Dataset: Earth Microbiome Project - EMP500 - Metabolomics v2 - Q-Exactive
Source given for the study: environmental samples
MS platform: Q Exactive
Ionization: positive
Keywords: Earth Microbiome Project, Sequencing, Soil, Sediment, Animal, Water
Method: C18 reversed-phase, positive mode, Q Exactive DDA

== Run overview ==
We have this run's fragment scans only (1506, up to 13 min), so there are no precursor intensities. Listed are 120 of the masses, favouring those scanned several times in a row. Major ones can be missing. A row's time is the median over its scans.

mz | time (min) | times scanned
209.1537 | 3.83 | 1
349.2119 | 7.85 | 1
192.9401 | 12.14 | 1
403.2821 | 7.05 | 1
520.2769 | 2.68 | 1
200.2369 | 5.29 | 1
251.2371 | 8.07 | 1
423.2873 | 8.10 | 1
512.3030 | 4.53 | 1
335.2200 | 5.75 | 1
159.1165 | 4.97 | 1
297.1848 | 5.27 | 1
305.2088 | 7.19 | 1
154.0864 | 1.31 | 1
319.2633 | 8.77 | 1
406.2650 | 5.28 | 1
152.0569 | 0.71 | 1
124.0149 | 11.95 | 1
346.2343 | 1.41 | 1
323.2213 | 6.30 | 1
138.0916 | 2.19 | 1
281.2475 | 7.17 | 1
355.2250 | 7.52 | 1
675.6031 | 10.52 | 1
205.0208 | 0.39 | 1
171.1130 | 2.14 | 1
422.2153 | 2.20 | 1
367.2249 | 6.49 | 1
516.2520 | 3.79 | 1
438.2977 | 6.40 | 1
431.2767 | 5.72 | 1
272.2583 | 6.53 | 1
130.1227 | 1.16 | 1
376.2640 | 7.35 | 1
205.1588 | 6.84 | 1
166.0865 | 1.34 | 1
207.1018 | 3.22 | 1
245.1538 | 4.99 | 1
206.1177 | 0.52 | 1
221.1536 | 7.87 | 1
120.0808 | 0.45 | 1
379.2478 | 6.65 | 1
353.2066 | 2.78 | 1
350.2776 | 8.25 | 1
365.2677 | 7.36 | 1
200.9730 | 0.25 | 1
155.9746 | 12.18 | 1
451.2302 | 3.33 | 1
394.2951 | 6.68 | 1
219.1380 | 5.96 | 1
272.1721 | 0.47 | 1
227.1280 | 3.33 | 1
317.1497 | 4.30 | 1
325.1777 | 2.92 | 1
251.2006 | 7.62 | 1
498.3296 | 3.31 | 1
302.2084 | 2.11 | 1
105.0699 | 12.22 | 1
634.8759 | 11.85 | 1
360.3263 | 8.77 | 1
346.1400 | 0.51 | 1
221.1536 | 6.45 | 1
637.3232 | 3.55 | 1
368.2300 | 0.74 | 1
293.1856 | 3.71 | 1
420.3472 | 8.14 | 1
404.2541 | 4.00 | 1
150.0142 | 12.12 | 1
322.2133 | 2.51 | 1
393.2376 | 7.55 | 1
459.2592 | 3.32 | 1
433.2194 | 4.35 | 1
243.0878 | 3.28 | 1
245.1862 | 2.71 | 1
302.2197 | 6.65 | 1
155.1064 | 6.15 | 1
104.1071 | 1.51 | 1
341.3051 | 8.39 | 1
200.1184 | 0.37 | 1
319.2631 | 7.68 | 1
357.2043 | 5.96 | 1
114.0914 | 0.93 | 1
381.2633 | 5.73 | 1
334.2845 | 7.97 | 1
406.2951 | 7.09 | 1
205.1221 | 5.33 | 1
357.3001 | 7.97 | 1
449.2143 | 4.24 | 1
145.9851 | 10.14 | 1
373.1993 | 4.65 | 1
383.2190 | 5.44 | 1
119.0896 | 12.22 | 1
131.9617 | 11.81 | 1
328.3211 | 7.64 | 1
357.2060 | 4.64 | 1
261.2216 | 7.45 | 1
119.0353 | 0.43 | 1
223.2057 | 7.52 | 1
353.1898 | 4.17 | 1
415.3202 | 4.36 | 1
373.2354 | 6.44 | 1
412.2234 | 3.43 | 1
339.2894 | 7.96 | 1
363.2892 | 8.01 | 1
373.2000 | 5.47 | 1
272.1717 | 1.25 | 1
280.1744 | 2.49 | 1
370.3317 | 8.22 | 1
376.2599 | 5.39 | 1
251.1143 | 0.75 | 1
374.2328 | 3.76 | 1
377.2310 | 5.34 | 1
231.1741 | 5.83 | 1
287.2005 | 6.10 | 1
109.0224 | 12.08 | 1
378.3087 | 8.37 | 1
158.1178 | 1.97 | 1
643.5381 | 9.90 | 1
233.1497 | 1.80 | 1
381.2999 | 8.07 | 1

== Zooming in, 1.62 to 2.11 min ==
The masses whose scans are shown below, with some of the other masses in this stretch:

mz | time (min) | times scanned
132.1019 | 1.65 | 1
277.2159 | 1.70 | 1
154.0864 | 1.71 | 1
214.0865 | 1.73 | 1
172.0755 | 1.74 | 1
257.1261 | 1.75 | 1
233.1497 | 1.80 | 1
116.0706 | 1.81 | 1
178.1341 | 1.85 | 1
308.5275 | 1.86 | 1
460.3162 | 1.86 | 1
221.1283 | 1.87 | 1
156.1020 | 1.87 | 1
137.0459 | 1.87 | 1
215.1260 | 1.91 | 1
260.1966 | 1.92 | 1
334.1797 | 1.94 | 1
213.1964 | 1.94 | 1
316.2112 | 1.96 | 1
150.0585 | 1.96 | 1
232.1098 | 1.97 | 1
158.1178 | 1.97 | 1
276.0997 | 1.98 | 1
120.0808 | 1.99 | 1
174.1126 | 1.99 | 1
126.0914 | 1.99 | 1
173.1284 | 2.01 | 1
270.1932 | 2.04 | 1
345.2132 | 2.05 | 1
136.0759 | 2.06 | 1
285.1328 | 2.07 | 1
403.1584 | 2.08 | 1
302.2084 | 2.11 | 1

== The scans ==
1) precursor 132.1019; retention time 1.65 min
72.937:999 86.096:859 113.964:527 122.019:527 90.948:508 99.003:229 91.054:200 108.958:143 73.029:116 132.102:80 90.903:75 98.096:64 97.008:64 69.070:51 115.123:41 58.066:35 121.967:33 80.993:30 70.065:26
Ion formula C6H14NO2+; adduct and structure open. Some main peaks are unassigned, so the spectrum may be mixed.

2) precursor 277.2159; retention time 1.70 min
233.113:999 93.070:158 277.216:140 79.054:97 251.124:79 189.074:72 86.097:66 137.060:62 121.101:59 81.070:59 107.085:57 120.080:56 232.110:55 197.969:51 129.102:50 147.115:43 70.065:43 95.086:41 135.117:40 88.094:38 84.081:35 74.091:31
Ion formula C18H29O2+; adduct and structure open. A better scan would help confirm this. Some main peaks are unassigned, so the spectrum may be mixed.

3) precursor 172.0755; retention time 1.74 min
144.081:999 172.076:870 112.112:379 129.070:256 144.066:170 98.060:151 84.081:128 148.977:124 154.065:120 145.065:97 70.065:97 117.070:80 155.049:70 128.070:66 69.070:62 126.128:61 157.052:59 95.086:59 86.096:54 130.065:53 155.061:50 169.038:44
Likely formula C11H9NO ([M+H]+, ion C11H10NO+). Confidence 0.81.
Peak formulas, by exact mass: 172.076 = precursor; 155.049 = C11H7O+; 154.065 = C11H8N+; 145.065 = C10H9O+; 144.081 = C10H10N+; 130.065 = C9H8N+; 129.070 = C10H9+; 117.070 = C9H9+

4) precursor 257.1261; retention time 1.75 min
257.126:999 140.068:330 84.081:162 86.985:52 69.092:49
Ion formula probably C13H18N2NaO2+. This ion alone may not settle the call. Confidence 0.60.
Peak formulas, by exact mass: 257.126 = precursor; 140.068 = C5H11NNaO2+; 86.985 = C4NaO+; 84.081 = C5H10N+

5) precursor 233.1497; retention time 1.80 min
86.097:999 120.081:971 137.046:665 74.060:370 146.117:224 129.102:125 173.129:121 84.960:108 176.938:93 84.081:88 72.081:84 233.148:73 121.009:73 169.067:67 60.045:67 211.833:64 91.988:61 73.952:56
Likely formula C10H20N2O4 ([M+H]+, ion C10H21N2O4+). Confidence 0.88. Class: Carboxylic acids and derivatives.
Peak formulas, by exact mass: 233.148 = precursor; 173.129 = C8H17N2O2+; 146.117 = C7H16NO2+; 129.102 = C6H13N2O+; 120.081 = C8H10N+; 86.097 = C5H12N+; 84.081 = C5H10N+; 74.060 = C3H8NO+; 72.081 = C4H10N+; 60.045 = C2H6NO+

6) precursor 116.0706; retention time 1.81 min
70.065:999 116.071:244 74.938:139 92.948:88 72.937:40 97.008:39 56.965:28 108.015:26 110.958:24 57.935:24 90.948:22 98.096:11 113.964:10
Likely Proline, O=C(O)C1CCCN1 (C5H9NO2, [M+H]+). Confidence 0.80. Class: Carboxylic acids and derivatives.
Ranked candidates for C5H9NO2 [M+H]+: 0.80 Proline, O=C(O)C1CCCN1; 0.20 none of these
Peak formulas, by exact mass: 116.071 = precursor; 70.065 = C4H8N+ pyrrolinium (proline/pyrrolidine immonium)

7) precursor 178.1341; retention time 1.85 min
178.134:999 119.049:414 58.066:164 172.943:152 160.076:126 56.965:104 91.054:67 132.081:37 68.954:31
Ion formula probably C10H16N3+. A better scan would help confirm this.

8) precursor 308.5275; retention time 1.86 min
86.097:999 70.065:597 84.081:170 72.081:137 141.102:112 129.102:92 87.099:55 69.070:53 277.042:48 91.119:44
Low-mass fragments fit 86.097 C5H12N+, 84.081 C5H10N+, 72.081 C4H10N+, 70.065 C4H8N+, 69.070 C5H9+. Commonly read as 86.097 (leucine or isoleucine immonium), 84.081 (lysine or pipecolate immonium), 70.065 (proline immonium), though other structures fit. Formula: undetermined. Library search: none.

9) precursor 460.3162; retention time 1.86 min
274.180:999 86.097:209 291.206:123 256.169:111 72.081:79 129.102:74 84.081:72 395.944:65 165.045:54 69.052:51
Ion formula probably C26H42N3O4+. Confidence 0.77.
Peak formulas, by exact mass: 291.206 = C17H27N2O2+; 274.180 = C17H24NO2+; 256.169 = C17H22NO+; 129.102 = C6H13N2O+; 86.097 = C5H12N+; 84.081 = C5H10N+; 72.081 = C4H10N+

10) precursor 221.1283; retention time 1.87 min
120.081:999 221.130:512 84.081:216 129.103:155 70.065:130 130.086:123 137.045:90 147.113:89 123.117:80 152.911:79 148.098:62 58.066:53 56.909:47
Tentative formulas, best first: C12H17N2O2+ 0.86. If C12H17N2O2+: assigned ions: 130.086 C6H12NO2+, 129.103 C6H13N2O+, 123.117 C9H15+, 120.081 C8H10N+, 84.081 C5H10N+, 70.065 C4H8N+, 58.066 C3H8N+. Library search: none.

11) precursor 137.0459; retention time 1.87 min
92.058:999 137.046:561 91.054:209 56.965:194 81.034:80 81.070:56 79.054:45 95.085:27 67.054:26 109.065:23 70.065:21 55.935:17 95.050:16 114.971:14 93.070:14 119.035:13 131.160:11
Likely formula C5H4N4O ([M+H]+, ion C5H5N4O+). Some main peaks are unassigned, so the spectrum may be mixed.

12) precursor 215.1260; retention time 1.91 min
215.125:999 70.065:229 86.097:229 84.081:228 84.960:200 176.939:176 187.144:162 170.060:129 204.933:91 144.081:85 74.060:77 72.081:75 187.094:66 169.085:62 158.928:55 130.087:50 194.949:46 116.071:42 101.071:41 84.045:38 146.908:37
Reads as inorganic or metal-containing ion. A better scan would help confirm this. Confidence 0.78.

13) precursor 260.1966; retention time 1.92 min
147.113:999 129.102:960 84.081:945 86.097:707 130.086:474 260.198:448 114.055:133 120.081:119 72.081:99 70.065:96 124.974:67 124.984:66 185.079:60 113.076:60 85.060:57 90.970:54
Likely formula C12H25N3O3 ([M+H]+, ion C12H26N3O3+). Confidence 0.98. Class: Carboxylic acids and derivatives.
Ranked candidates for C12H25N3O3 [M+H]+: 0.20 isoleucyl-lysine, CCC(C)C(N)C(=O)NC(CCCCN)C(=O)O; 0.12 leucyllysine, CC(C)CC(N)C(=O)NC(CCCCN)C(=O)O; 0.68 none of these
Peak formulas, by exact mass: 260.198 = precursor; 147.113 = C6H15N2O2+; 130.086 = C6H12NO2+; 129.102 = C6H13N2O+; 120.081 = C8H10N+; 114.055 = C5H8NO2+; 86.097 = C5H12N+; 84.081 = C5H10N+; 72.081 = C4H10N+; 70.065 = C4H8N+

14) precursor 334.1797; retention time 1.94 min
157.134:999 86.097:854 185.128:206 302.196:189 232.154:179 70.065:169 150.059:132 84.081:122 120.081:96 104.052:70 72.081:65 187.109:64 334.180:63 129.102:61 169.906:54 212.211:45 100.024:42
[M+H]+ of C14H27N3O4S; a weak lead is Ala-Leu-Met, CSCCC(NC(=O)C(CC(C)C)NC(=O)C(C)N)C(=O)O or something close to it. Confidence 0.51.
Ranked candidates for C14H27N3O4S [M+H]+: 0.20 Ala-Leu-Met, CSCCC(NC(=O)C(CC(C)C)NC(=O)C(C)N)C(=O)O; 0.12 Ala-Ile-Met, CCC(C)C(NC(=O)C(C)N)C(=O)NC(CCSC)C(=O)O; 0.68 none of these
Peak formulas, by exact mass: 334.180 = precursor; 232.154 = C11H22NO4+; 187.109 = C8H15N2O3+; 185.128 = C9H17N2O2+; 157.134 = C8H17N2O+; 150.059 = C5H12NO2S+; 129.102 = C6H13N2O+; 120.081 = C8H10N+; 104.052 = C4H10NS+; 86.097 = C5H12N+; 84.081 = C5H10N+; 72.081 = C4H10N+; 70.065 = C4H8N+

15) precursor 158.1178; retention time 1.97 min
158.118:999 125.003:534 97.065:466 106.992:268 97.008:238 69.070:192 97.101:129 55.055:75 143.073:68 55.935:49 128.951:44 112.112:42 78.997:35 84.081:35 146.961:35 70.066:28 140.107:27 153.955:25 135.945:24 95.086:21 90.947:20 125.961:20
Ion formula C8H16NO2+; adduct and structure open. A better scan would help confirm this.

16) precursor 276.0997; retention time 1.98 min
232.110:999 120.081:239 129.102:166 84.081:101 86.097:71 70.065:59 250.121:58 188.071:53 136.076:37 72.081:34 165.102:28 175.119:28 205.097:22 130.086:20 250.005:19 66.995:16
Mass differences fit CO2 to 232.110. Tentative formulas, best first: C11H19NO5P+ 0.67. Top candidate: [M+H]+ of C11H18NO5P. If C11H19NO5P+: assigned ions: 232.110 C10H19NO3P+, 188.071 C11H10NO2+, 120.081 C8H10N+, 86.097 C5H12N+, 84.081 C5H10N+, 70.065 C4H8N+. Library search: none.

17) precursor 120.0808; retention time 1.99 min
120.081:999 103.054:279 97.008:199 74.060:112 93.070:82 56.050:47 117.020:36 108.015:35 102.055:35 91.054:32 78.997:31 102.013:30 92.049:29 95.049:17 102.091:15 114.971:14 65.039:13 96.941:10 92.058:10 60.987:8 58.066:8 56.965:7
Ion formula C8H10N+; adduct and structure open.

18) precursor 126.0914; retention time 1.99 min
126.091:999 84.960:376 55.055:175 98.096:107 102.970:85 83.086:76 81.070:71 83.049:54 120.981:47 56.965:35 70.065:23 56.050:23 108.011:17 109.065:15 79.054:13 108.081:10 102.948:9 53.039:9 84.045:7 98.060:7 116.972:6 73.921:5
Likely formula C7H11NO ([M+H]+, ion C7H12NO+).

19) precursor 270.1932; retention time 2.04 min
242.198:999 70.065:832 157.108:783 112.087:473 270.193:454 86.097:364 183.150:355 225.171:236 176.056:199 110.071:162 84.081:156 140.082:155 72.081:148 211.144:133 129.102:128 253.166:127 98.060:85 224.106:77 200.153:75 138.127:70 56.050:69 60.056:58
Ion formula probably C12H24N5O2+. Confidence 0.82. Class: Carboxylic acids and derivatives.
Peak formulas, by exact mass: 270.193 = precursor; 253.166 = C12H21N4O2+; 242.198 = C11H24N5O+; 225.171 = C11H21N4O+; 211.144 = C11H19N2O2+; 183.150 = C10H19N2O+; 157.108 = C6H13N4O+; 140.082 = C6H10N3O+; 138.127 = C9H16N+; 129.102 = C6H13N2O+; 112.087 = C5H10N3+; 110.071 = C5H8N3+; 98.060 = C5H8NO+; 86.097 = C5H12N+; 84.081 = C5H10N+; 72.081 = C4H10N+; 70.065 = C4H8N+; 56.050 = C3H6N+

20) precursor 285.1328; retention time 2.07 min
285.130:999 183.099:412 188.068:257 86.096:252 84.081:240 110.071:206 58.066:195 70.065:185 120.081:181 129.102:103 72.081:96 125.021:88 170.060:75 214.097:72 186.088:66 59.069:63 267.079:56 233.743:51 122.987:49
Low-mass fragments fit 129.102 C6H13N2O+, 120.081 C8H10N+, 110.071 C5H8N3+, 86.096 C5H12N+, 84.081 C5H10N+, 72.081 C4H10N+, 70.065 C4H8N+, 58.066 C3H8N+. Commonly read as 120.081 (phenylalanine immonium), 110.071 (histidine immonium), 86.096 (leucine or isoleucine immonium), though other structures fit. Formula: undetermined. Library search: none.

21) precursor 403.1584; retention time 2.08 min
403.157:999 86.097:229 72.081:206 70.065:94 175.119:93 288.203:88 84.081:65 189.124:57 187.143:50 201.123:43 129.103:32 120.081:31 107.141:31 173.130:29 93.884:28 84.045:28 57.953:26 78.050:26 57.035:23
Low-mass fragments fit 129.103 C6H13N2O+, 120.081 C8H10N+, 86.097 C5H12N+, 84.081 C5H10N+, 84.045 C4H6NO+, 72.081 C4H10N+, 70.065 C4H8N+. Commonly read as 86.097 (leucine or isoleucine immonium), 84.081 (lysine or pipecolate immonium), 70.065 (proline immonium), though other structures fit. Formula: undetermined. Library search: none.

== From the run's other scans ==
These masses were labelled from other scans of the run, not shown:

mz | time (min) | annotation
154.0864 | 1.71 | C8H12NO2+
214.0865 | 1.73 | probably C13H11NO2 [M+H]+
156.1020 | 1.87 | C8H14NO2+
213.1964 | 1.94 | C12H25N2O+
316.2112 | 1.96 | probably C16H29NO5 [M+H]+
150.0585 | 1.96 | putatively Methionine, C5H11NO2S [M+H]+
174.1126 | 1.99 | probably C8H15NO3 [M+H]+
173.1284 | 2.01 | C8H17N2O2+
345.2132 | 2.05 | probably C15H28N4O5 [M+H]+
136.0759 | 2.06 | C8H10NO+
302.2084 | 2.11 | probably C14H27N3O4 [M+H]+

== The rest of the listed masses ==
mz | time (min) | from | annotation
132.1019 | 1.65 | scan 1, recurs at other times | probably C6H14NO2+ (the spectrum may be mixed) (perhaps background, or a peak's tail)
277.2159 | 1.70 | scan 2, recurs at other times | probably C18H29O2+ (the spectrum may be mixed) (perhaps background, or a peak's tail)
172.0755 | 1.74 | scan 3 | probably C11H9NO [M+H]+
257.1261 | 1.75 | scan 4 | tentatively C13H18N2NaO2+
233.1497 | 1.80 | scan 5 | probably C10H20N2O4 [M+H]+
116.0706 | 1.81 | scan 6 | likely Proline, C5H9NO2 [M+H]+
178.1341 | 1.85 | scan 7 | tentatively C10H16N3+
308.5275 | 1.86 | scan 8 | unassigned
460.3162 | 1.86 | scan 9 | tentatively C26H42N3O4+
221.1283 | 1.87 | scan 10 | unassigned
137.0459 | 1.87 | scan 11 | probably C5H4N4O [M+H]+ (the spectrum may be mixed)
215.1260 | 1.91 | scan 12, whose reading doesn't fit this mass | unassigned
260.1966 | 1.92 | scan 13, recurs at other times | probably C12H25N3O3 [M+H]+ (perhaps background, or a peak's tail)
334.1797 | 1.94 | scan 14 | tentatively Ala-Leu-Met or an isomer, C14H27N3O4S [M+H]+
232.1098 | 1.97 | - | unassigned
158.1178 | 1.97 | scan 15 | probably C8H16NO2+
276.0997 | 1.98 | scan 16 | unassigned
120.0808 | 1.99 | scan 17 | probably C8H10N+
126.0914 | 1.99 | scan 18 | probably C7H11NO [M+H]+
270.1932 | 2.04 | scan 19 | tentatively C12H24N5O2+
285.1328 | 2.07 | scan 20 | unassigned
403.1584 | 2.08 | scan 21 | unassigned